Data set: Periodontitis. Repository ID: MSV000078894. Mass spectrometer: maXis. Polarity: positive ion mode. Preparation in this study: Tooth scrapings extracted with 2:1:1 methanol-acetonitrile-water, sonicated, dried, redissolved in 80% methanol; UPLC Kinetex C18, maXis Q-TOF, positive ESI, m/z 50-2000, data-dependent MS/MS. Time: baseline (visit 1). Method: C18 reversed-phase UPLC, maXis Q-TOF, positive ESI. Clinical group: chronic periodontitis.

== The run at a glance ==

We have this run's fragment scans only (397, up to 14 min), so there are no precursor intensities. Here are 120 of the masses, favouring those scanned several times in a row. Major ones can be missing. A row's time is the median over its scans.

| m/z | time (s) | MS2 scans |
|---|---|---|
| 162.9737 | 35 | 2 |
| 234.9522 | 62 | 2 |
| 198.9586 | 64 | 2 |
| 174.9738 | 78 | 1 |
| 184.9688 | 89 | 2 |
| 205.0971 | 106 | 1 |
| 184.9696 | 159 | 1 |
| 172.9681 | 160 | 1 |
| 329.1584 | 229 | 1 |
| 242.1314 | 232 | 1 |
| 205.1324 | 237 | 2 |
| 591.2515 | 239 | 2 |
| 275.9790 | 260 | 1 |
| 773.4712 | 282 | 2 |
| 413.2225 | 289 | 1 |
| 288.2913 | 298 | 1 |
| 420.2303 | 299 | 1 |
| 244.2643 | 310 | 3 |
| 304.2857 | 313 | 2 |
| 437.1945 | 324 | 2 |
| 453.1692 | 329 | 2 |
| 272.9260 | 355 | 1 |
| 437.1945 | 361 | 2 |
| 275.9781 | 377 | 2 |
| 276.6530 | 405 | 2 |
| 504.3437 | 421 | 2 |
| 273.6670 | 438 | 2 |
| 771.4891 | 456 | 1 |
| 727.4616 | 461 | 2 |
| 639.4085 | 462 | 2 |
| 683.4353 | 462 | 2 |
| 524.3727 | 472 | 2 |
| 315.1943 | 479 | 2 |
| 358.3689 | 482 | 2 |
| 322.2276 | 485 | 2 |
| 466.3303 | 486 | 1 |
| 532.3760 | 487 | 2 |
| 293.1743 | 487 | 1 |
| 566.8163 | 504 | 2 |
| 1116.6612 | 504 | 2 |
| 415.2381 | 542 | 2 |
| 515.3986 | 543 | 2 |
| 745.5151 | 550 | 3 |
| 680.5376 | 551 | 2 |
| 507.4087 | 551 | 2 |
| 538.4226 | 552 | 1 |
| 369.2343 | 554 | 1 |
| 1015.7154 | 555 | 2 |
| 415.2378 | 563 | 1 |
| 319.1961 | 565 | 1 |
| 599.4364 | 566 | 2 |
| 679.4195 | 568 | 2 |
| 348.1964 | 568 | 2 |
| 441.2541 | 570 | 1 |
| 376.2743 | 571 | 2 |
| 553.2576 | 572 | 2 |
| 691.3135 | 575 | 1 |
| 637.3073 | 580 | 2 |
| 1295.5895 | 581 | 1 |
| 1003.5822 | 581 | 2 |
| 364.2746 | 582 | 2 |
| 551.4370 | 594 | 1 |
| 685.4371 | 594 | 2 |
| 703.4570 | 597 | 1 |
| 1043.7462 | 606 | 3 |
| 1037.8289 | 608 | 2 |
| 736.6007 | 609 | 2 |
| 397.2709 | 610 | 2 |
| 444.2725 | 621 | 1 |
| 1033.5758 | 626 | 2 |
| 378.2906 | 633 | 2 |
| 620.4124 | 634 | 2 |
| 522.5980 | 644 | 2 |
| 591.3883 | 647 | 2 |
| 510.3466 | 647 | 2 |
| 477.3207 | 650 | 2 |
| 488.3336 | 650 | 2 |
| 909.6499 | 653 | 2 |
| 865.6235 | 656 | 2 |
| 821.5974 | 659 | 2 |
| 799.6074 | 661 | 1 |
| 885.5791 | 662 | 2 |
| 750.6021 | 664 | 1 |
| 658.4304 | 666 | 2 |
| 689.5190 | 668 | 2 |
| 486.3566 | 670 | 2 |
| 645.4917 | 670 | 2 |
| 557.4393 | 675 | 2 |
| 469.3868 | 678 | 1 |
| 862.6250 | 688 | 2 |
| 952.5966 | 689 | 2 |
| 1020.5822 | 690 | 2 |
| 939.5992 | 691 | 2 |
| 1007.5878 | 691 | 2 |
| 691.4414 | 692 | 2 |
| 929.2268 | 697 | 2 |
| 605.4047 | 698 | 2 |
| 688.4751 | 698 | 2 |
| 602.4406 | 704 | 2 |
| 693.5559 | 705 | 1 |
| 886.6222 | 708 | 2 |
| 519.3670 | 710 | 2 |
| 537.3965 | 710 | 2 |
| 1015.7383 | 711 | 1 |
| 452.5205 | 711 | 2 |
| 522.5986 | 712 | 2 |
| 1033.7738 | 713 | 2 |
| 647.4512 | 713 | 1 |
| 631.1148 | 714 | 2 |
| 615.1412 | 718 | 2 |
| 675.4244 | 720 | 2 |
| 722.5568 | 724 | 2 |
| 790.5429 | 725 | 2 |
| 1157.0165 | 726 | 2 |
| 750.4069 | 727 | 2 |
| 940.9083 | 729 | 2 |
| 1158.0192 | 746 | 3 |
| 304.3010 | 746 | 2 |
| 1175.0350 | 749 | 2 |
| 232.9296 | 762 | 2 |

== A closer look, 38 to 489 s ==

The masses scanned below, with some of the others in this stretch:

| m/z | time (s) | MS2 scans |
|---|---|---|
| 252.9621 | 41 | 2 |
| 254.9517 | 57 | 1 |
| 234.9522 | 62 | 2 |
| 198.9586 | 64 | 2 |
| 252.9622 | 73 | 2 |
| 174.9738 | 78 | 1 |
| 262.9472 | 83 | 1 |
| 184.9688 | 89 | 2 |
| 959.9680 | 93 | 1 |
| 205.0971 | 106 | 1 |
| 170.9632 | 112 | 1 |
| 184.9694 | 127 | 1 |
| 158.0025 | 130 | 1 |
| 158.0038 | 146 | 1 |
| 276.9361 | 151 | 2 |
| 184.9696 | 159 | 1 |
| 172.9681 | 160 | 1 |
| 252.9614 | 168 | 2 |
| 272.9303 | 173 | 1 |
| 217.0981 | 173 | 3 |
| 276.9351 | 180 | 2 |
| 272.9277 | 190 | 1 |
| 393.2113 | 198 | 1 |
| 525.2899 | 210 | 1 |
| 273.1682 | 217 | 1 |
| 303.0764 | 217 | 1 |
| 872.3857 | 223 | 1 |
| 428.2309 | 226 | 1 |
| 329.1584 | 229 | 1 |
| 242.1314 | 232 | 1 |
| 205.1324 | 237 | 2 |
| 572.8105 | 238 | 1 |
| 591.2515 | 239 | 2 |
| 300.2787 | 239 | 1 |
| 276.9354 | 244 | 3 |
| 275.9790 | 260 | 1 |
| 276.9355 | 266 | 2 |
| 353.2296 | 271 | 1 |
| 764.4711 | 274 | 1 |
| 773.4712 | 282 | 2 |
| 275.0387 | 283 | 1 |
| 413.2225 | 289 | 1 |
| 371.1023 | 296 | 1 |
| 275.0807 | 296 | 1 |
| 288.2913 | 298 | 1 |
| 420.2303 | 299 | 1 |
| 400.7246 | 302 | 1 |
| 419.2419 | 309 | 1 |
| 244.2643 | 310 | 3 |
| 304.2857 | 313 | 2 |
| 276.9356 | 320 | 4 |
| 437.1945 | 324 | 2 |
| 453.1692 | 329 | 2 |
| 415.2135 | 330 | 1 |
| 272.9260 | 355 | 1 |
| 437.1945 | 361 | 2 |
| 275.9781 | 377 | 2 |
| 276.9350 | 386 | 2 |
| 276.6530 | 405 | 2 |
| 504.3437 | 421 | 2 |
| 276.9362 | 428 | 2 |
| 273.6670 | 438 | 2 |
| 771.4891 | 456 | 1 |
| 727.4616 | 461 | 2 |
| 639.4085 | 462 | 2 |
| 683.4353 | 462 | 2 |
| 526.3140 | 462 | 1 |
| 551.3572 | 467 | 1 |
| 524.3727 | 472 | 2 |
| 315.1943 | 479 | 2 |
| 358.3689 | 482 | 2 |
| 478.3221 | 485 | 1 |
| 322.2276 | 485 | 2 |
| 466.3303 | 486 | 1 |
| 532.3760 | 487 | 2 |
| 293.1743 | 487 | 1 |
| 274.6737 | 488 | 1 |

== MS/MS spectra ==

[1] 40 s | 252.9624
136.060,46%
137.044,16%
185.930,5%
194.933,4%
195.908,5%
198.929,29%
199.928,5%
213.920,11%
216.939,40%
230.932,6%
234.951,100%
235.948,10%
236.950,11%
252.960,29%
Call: Reads as inorganic or metal-containing ion. Confidence 0.80.

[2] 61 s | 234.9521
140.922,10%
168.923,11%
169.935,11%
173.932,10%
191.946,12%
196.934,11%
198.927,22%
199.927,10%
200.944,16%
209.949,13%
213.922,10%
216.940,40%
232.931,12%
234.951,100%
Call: Losses from the precursor: H2O to 216.940, HNCO to 191.946. No formula scored well. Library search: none.

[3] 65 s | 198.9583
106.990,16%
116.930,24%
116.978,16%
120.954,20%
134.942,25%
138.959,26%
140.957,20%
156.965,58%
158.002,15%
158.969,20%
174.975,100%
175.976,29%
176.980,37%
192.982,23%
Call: Reads as inorganic or metal-containing ion. A better scan would help confirm this. Confidence 0.78.

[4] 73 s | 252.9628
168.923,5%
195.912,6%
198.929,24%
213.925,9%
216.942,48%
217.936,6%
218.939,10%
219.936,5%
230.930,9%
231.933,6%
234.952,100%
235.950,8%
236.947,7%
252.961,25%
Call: Reads as inorganic or metal-containing ion. Confidence 0.80.

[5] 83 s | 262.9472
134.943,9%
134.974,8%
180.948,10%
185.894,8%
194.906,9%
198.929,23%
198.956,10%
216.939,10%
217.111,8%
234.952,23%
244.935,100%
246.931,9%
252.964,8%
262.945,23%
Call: Losses from the precursor: H2O to 244.935, CO to 234.952. No formula scored well. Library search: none.

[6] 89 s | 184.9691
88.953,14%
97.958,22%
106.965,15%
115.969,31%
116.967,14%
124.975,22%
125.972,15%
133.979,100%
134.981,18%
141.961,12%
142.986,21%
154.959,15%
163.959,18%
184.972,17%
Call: Reads as inorganic or metal-containing ion. Confidence 0.80.

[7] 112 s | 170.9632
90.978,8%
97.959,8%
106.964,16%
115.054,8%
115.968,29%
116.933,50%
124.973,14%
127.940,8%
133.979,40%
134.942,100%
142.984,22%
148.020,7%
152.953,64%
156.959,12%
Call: Reads as inorganic or metal-containing ion. Confidence 0.80.

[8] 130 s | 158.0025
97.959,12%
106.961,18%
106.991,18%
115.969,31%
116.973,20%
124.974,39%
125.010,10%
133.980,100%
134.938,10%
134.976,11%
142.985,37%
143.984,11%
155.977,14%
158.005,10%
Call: Reads as inorganic or metal-containing ion. Confidence 0.80.

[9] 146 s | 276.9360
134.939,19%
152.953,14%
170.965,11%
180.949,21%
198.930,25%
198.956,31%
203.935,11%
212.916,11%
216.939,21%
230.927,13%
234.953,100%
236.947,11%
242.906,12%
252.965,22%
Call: Reads as inorganic or metal-containing ion. A better scan would help confirm this. Confidence 0.78.

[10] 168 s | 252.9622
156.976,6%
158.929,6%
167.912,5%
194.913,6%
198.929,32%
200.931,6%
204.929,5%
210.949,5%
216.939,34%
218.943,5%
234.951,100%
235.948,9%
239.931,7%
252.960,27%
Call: Reads as inorganic or metal-containing ion. Confidence 0.80.

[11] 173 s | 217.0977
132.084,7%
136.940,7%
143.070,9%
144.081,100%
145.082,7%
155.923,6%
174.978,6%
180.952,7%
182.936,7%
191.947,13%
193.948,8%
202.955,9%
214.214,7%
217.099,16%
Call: Ion C12H13N2O2+, likely [M+H]+ of C12H12N2O2; structure open. Confidence 0.76.
Assigned peaks:
- 217.099 = C12H13N2O2+ (precursor)
- 144.081 = C10H10N+ (loss of C2H3NO2)

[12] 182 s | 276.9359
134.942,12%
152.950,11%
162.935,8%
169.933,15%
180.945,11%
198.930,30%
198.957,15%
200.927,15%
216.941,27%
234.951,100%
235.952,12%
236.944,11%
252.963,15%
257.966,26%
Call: Reads as inorganic or metal-containing ion. Confidence 0.80.

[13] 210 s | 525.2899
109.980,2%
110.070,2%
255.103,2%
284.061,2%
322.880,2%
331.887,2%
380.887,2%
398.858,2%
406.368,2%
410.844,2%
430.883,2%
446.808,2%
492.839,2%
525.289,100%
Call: The ion is C22H46NaO12+. This ion alone may not settle the call.

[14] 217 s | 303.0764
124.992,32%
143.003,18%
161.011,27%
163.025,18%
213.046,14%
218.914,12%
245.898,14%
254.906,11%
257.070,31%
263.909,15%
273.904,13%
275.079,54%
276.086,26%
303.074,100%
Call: Losses from the precursor: CH2O2 to 257.070. Ranked ion formulas (unconfirmed): C10H15N4O5S+ 0.11. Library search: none.

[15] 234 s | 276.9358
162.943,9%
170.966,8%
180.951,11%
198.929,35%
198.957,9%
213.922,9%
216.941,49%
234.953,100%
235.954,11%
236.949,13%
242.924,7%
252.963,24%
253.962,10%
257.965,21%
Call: Reads as inorganic or metal-containing ion. Confidence 0.80.

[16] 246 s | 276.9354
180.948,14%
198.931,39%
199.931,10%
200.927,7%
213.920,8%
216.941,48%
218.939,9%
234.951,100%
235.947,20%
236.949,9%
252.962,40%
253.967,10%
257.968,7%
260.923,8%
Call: Reads as inorganic or metal-containing ion. Confidence 0.80.

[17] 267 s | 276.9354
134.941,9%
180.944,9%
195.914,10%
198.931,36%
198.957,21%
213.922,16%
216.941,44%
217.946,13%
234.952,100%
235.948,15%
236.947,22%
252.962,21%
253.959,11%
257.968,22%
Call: Reads as inorganic or metal-containing ion. Confidence 0.80.

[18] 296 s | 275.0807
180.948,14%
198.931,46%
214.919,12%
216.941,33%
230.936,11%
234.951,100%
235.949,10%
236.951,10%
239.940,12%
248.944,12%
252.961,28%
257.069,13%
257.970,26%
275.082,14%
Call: Losses from the precursor: H2O to 257.069. No formula scored well. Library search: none.

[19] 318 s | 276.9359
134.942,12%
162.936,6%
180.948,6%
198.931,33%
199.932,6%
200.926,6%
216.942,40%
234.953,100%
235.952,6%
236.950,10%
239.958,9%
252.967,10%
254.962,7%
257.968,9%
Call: Reads as inorganic or metal-containing ion. Confidence 0.80.

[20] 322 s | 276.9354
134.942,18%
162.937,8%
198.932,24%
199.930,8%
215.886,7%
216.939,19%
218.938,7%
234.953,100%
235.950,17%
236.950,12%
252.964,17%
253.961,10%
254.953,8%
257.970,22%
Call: Reads as inorganic or metal-containing ion. Confidence 0.80.

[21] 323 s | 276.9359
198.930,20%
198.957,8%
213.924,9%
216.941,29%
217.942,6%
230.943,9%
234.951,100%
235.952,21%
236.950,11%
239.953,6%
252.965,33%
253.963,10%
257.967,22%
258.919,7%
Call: Reads as inorganic or metal-containing ion. Confidence 0.80.

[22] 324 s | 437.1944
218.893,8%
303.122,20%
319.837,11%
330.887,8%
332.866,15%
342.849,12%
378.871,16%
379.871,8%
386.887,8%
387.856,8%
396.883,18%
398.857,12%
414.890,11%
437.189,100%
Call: Tentative composition C24H30NaO6+. This ion alone may not settle the call.

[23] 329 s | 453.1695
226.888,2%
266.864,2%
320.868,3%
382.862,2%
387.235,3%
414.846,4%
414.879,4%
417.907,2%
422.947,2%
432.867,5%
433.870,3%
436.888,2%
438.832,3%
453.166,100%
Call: Tentative composition C24H30KO6+. This ion alone may not settle the call.

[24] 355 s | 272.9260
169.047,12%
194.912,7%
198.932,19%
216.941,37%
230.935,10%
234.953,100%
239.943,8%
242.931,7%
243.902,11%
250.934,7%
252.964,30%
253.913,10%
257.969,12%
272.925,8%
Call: Reads as inorganic or metal-containing ion. A better scan would help confirm this. Confidence 0.73.

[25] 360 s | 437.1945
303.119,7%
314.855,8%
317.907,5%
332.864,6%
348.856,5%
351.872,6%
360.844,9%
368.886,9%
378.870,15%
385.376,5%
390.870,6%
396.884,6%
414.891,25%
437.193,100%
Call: Tentative composition C24H30NaO6+. This ion alone may not settle the call.

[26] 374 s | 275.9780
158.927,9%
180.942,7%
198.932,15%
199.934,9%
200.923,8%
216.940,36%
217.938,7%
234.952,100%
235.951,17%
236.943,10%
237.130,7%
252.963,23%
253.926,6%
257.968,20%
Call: Reads as inorganic or metal-containing ion. Confidence 0.80.

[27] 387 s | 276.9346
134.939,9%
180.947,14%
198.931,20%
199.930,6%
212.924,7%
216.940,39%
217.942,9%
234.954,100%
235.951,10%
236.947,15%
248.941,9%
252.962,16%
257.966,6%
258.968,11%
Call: Reads as inorganic or metal-containing ion. Confidence 0.80.

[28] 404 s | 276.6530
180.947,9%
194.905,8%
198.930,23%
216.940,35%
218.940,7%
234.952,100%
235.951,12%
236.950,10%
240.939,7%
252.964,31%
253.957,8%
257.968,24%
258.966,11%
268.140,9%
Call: Reads as inorganic or metal-containing ion. Confidence 0.80.

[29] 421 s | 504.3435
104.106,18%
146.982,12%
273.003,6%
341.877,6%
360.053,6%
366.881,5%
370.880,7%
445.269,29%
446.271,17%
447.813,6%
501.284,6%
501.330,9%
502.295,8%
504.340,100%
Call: A weak lead: LPC O-16:0, C24H52NO6P, [M+Na]+.

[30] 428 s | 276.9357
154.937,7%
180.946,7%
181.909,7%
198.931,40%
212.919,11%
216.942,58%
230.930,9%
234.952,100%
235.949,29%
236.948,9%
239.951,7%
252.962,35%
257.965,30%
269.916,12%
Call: Reads as inorganic or metal-containing ion. Confidence 0.80.

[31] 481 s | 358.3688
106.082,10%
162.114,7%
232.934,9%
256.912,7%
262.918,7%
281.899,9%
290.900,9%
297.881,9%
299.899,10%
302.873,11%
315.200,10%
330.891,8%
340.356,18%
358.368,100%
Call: Tentative composition C22H48NO2+.

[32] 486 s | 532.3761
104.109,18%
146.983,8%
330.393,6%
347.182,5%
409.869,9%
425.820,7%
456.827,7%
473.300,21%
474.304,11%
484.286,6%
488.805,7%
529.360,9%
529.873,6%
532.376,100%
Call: A weak lead: LPC O-18:0, C26H56NO6P, [M+Na]+.

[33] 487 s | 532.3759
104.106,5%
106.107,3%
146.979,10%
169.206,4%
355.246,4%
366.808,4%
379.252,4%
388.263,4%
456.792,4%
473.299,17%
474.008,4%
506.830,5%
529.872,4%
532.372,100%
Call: Tentative composition C26H56NNaO6P+.

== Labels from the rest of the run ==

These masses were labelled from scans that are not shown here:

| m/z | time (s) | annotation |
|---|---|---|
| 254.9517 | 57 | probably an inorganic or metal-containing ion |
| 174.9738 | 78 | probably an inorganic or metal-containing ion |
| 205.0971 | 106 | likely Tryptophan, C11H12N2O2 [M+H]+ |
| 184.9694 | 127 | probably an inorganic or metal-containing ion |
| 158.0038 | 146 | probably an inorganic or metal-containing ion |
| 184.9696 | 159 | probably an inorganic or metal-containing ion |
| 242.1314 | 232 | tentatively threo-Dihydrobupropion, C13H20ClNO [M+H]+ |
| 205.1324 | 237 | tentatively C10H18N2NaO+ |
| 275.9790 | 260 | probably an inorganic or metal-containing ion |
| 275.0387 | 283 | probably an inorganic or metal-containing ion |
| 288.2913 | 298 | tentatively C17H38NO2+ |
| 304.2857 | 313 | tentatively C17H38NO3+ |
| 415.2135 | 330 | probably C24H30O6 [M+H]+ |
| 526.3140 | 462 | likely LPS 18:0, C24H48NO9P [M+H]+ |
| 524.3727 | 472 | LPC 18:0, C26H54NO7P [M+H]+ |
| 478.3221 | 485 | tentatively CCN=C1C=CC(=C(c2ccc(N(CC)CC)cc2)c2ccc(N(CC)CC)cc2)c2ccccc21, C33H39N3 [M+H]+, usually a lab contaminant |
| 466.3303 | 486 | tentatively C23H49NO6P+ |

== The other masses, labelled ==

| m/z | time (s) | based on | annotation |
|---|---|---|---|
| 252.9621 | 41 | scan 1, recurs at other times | probably an inorganic or metal-containing ion (perhaps background, or a peak's tail) |
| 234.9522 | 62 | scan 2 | unassigned |
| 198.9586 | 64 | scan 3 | probably an inorganic or metal-containing ion |
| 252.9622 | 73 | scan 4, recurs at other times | probably an inorganic or metal-containing ion (perhaps background, or a peak's tail) |
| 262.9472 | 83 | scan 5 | unassigned |
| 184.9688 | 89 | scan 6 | probably an inorganic or metal-containing ion |
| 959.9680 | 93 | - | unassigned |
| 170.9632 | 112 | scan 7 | probably an inorganic or metal-containing ion |
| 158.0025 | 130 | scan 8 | probably an inorganic or metal-containing ion |
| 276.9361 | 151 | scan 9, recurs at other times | probably an inorganic or metal-containing ion (perhaps background, or a peak's tail) |
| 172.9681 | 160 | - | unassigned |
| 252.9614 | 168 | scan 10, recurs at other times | probably an inorganic or metal-containing ion (perhaps background, or a peak's tail) |
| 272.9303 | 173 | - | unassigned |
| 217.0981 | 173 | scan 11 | probably C12H12N2O2 [M+H]+ |
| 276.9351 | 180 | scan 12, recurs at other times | probably an inorganic or metal-containing ion (perhaps background, or a peak's tail) |
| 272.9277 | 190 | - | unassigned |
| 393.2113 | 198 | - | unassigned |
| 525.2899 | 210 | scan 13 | probably C22H46NaO12+ |
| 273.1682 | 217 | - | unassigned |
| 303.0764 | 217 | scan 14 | unassigned |
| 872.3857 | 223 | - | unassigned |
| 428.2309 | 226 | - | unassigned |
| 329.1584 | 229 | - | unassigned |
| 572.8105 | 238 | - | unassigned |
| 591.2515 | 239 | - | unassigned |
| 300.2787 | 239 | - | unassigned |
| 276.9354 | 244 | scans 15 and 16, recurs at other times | probably an inorganic or metal-containing ion (perhaps background, or a peak's tail) |
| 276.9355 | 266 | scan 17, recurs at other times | probably an inorganic or metal-containing ion (perhaps background, or a peak's tail) |
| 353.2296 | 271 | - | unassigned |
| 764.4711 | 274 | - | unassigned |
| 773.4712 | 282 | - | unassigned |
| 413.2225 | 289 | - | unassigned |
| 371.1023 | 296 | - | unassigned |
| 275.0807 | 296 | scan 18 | unassigned |
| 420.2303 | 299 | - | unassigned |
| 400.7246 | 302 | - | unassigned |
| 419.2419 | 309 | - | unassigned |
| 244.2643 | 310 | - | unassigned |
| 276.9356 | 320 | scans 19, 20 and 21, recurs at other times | probably an inorganic or metal-containing ion (perhaps background, or a peak's tail) |
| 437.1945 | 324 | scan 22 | tentatively C24H30NaO6+ |
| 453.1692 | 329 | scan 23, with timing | probably [M+K]+ of the molecule that gives 415.2135 (C24H30O6) |
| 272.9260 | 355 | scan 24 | probably an inorganic or metal-containing ion |
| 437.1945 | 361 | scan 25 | tentatively C24H30NaO6+ |
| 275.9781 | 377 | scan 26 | probably an inorganic or metal-containing ion |
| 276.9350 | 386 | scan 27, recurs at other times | probably an inorganic or metal-containing ion (perhaps background, or a peak's tail) |
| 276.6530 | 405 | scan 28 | probably an inorganic or metal-containing ion |
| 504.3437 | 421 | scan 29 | tentatively LPC O-16:0, C24H52NO6P [M+Na]+ |
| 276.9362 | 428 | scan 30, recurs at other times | probably an inorganic or metal-containing ion (perhaps background, or a peak's tail) |
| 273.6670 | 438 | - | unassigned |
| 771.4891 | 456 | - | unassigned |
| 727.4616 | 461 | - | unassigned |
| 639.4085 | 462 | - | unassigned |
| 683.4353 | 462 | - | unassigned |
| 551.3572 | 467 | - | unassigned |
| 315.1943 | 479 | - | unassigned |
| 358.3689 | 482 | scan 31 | tentatively C22H48NO2+ |
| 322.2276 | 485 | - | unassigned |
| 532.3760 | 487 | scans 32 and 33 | tentatively LPC O-18:0, C26H56NO6P [M+Na]+ |
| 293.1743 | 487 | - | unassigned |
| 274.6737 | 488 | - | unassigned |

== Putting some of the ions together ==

- At 330 s, 2 masses probably come from one molecule, C24H30O6: 415.2135 [M+H]+ and 453.1692 [M+K]+.